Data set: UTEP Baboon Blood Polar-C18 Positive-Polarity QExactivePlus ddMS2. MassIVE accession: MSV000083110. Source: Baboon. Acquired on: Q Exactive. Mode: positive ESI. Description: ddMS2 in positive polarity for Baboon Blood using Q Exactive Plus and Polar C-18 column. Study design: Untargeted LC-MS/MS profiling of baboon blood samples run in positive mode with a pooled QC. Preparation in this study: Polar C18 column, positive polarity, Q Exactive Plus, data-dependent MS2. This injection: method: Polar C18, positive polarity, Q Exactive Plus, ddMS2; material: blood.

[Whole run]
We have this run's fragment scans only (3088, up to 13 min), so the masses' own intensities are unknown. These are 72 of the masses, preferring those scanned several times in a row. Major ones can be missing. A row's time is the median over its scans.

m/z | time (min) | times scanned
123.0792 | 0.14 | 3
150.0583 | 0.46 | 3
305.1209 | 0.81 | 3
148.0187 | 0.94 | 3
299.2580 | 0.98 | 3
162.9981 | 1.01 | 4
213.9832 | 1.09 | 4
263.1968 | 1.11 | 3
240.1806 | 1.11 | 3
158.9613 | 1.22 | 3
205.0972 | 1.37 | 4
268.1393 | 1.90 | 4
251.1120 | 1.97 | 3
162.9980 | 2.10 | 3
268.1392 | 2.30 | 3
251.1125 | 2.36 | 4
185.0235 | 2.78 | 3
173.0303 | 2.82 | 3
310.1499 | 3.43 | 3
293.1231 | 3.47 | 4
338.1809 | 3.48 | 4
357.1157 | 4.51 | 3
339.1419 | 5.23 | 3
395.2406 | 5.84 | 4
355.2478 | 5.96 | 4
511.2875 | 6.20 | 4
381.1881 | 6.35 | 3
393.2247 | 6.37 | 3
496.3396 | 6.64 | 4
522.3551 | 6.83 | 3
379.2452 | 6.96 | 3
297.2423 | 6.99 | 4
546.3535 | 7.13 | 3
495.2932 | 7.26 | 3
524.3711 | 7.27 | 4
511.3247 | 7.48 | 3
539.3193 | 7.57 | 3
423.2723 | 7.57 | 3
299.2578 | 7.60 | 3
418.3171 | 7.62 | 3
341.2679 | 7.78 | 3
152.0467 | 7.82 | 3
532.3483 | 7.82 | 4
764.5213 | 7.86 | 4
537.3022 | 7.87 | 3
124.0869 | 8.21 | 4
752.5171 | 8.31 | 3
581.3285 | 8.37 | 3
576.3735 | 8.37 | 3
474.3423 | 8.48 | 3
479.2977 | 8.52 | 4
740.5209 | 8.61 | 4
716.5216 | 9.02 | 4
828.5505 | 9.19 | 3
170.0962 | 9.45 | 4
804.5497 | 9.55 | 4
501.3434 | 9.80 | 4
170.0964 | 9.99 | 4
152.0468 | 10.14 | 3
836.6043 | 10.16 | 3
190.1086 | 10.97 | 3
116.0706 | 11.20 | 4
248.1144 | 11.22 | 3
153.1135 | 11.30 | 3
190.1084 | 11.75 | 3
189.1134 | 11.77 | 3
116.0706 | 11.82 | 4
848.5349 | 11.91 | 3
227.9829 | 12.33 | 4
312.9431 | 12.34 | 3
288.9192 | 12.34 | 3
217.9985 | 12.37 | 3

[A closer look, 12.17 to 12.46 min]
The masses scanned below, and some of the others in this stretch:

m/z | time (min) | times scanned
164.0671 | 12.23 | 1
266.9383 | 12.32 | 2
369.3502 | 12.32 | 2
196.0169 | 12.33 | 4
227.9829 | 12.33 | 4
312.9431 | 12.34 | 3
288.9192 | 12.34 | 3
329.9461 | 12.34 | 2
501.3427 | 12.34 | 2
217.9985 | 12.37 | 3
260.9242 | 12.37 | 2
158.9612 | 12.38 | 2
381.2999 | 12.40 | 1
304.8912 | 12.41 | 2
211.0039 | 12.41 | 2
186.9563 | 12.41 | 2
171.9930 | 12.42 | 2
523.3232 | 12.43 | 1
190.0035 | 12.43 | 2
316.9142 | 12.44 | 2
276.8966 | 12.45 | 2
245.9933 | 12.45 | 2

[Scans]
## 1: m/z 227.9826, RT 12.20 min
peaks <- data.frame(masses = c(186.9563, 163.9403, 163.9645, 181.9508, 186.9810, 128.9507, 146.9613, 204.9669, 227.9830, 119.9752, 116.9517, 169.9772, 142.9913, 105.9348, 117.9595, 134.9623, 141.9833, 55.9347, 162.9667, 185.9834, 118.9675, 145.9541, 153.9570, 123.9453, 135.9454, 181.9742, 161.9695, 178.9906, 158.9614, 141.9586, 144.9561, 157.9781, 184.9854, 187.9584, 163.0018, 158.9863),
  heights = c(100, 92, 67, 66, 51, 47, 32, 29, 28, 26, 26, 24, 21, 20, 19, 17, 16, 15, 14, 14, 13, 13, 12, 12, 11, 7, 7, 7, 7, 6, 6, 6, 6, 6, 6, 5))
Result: Reads as inorganic or metal-containing ion. Estimated probability 0.80.

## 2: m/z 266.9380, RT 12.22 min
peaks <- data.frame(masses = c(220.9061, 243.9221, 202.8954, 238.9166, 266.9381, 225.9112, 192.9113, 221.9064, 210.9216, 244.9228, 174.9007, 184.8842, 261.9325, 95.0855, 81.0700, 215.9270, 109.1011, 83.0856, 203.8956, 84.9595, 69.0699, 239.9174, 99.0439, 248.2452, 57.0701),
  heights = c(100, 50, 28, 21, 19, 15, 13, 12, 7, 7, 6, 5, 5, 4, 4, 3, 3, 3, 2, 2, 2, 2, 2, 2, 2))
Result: Reads as inorganic or metal-containing ion. Estimated probability 0.80.

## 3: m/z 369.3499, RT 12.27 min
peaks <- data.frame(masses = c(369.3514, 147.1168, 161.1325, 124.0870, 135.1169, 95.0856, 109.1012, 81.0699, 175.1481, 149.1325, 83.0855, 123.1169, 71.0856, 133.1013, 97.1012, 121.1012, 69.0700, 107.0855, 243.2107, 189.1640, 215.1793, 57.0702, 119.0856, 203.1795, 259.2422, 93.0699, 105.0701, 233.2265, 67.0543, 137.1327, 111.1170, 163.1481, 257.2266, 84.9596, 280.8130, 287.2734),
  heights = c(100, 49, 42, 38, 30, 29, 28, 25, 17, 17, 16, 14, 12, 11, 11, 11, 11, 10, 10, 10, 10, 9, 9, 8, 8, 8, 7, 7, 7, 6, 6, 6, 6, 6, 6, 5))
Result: Ion formula C27H45+; adduct and structure open. Estimated probability 0.99.
Assigned peaks:
57.0702 C4H9+
67.0543 C5H7+
69.0700 C5H9+
71.0856 C5H11+
81.0699 C6H9+
83.0855 C6H11+
93.0699 C7H9+
95.0856 C7H11+
97.1012 C7H13+
105.0701 C8H9+
107.0855 C8H11+
109.1012 C8H13+
111.1170 C8H15+
119.0856 C9H11+
121.1012 C9H13+
123.1169 C9H15+
133.1013 C10H13+
135.1169 C10H15+
137.1327 C10H17+
147.1168 C11H15+
149.1325 C11H17+
161.1325 C12H17+
163.1481 C12H19+
175.1481 C13H19+
189.1640 C14H21+
203.1795 C15H23+
215.1793 C16H23+
233.2265 C17H29+
243.2107 C18H27+
257.2266 C19H29+
259.2422 C19H31+
287.2734 C21H35+ loss of C6H10
369.3514 C27H45+ precursor

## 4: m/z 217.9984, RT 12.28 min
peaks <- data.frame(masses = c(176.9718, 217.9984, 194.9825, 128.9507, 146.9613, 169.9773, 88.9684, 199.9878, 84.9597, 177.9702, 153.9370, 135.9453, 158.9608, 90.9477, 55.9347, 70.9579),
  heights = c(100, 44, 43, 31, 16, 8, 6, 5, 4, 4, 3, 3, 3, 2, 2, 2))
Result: Reads as inorganic or metal-containing ion. Estimated probability 0.80.

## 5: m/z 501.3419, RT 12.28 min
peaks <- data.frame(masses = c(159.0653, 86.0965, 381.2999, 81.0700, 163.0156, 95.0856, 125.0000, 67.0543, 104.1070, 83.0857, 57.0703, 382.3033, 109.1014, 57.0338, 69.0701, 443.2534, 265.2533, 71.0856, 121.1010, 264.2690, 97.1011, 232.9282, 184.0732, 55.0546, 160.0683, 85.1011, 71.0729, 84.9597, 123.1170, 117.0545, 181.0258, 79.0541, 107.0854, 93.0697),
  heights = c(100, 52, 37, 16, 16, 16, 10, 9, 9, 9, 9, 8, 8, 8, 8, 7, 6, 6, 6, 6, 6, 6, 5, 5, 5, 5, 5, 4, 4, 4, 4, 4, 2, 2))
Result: Fragments with one fitting formula: 159.0653 C7H11O4+, 121.1010 C9H13+, 109.1014 C8H13+, 104.1070 C5H14NO+, 97.1011 C7H13+, 95.0856 C7H11+, 86.0965 C5H12N+, 83.0857 C6H11+, 81.0700 C6H9+, 71.0856 C5H11+, 69.0701 C5H9+, 67.0543 C5H7+, 57.0703 C4H9+, 57.0338 C3H5O+, 55.0546 C4H7+.

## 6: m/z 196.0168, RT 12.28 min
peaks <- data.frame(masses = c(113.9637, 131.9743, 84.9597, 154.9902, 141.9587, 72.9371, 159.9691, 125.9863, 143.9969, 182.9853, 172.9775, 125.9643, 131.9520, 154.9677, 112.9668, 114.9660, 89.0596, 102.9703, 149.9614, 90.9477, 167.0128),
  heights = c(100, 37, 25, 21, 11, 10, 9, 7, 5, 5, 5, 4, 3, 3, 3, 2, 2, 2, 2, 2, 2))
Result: Reads as inorganic or metal-containing ion. Estimated probability 0.80.

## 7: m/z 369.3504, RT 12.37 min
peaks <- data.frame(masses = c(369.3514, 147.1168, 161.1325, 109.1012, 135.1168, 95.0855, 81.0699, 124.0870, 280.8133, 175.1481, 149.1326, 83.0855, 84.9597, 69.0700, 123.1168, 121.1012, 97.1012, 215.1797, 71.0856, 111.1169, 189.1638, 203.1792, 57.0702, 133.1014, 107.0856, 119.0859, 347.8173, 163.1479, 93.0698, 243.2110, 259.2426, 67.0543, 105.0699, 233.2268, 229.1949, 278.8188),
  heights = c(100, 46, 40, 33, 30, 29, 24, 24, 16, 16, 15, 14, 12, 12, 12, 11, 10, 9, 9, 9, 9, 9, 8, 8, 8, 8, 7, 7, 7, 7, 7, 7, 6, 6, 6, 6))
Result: Ion formula C27H45+; adduct and structure open. Estimated probability 1.00. Class: Steroids and steroid derivatives.
Assigned peaks:
57.0702 C4H9+
67.0543 C5H7+
69.0700 C5H9+
71.0856 C5H11+
81.0699 C6H9+
83.0855 C6H11+
93.0698 C7H9+
95.0855 C7H11+
97.1012 C7H13+
105.0699 C8H9+
107.0856 C8H11+
109.1012 C8H13+
111.1169 C8H15+
119.0859 C9H11+
121.1012 C9H13+
123.1168 C9H15+
133.1014 C10H13+
135.1168 C10H15+
147.1168 C11H15+
149.1326 C11H17+
161.1325 C12H17+
163.1479 C12H19+
175.1481 C13H19+
189.1638 C14H21+
203.1792 C15H23+
215.1797 C16H23+
229.1949 C17H25+
233.2268 C17H29+
243.2110 C18H27+
259.2426 C19H31+
369.3514 C27H45+ precursor

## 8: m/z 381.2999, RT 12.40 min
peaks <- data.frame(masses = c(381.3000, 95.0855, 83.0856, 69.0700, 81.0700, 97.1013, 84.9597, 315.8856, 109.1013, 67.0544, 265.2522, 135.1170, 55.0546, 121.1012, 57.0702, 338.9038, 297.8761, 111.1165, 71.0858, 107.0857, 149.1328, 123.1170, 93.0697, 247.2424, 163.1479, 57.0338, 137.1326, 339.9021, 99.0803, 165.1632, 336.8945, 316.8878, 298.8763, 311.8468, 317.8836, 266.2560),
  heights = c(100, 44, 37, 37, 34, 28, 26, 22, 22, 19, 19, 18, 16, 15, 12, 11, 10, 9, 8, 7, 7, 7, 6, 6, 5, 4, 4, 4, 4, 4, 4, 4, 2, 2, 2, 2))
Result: Ion formula C23H41O4+; adduct and structure open. Estimated probability 1.00.
Assigned peaks:
55.0546 C4H7+
57.0338 C3H5O+
57.0702 C4H9+
67.0544 C5H7+
69.0700 C5H9+
71.0858 C5H11+
81.0700 C6H9+
83.0856 C6H11+
93.0697 C7H9+
95.0855 C7H11+
97.1013 C7H13+
99.0803 C6H11O+
107.0857 C8H11+
109.1013 C8H13+
111.1165 C8H15+
121.1012 C9H13+
123.1170 C9H15+
135.1170 C10H15+
137.1326 C10H17+
149.1328 C11H17+
163.1479 C12H19+
165.1632 C12H21+
247.2424 C18H31+
265.2522 C18H33O+
381.3000 C23H41O4+ precursor

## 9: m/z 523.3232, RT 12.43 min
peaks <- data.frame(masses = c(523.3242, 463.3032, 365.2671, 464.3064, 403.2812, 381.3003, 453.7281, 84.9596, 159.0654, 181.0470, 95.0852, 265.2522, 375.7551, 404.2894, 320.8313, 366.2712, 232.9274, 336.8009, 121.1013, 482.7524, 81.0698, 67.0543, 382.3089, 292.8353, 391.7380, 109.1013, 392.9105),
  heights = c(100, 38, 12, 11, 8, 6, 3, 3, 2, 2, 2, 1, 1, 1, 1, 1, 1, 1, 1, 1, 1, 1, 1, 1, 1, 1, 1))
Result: Tentatively 2,3-diacetyloxypropyl 12-acetyloxyoctadecanoate, CCCCCCC(CCCCCCCCCCC(=O)OCC(COC(C)=O)OC(C)=O)OC(C)=O or a related isomer (C27H48O8, [M+Na]+). Estimated probability 0.51.
Chance of each structure for C27H48O8 [M+Na]+:
20% 2,3-diacetyloxypropyl 12-acetyloxyoctadecanoate, CCCCCCC(CCCCCCCCCCC(=O)OCC(COC(C)=O)OC(C)=O)OC(C)=O
7% 1,3-diacetyloxypropan-2-yl 12-acetyloxyoctadecanoate, CCCCCCC(CCCCCCCCCCC(=O)OC(COC(C)=O)COC(C)=O)OC(C)=O
6% CCCCCCCC(CCCCCCCCCC(=O)OCC(COC(C)=O)OC(C)=O)OC(C)=O
3% 2,3-diacetyloxypropyl 3-acetyloxyoctadecanoate, CCCCCCCCCCCCCCCC(CC(=O)OCC(COC(C)=O)OC(C)=O)OC(C)=O
64% none of these
Assigned peaks:
95.0852 C7H11+
159.0654 C7H11O4+
181.0470 C7H10NaO4+
381.3003 C23H41O4+
403.2812 C23H40NaO4+
463.3032 C25H44NaO6+ loss of C2H4O2
523.3242 C27H48NaO8+ precursor

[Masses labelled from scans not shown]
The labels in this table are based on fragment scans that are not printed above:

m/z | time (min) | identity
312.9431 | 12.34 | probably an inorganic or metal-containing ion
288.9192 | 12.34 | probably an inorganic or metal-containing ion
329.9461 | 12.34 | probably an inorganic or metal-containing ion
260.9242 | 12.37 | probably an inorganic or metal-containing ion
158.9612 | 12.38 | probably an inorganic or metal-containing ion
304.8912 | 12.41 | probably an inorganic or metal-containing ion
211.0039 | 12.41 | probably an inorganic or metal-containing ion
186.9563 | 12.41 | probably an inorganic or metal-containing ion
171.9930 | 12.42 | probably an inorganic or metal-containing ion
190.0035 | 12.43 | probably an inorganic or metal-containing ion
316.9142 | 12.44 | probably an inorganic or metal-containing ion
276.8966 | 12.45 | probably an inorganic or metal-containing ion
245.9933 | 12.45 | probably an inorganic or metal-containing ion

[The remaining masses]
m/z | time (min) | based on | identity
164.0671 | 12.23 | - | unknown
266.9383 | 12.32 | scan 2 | probably an inorganic or metal-containing ion
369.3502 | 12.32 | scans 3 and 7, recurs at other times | C27H45+ (perhaps background, or a peak's tail)
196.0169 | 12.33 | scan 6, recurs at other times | probably an inorganic or metal-containing ion (perhaps background, or a peak's tail)
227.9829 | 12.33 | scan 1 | probably an inorganic or metal-containing ion
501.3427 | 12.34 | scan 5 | unknown
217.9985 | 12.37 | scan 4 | probably an inorganic or metal-containing ion
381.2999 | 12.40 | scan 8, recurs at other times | C23H41O4+ (perhaps background, or a peak's tail)
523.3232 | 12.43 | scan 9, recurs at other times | tentatively 2,3-diacetyloxypropyl 12-acetyloxyoctadecanoate or an isomer, C27H48O8 [M+Na]+ (perhaps background, or a peak's tail)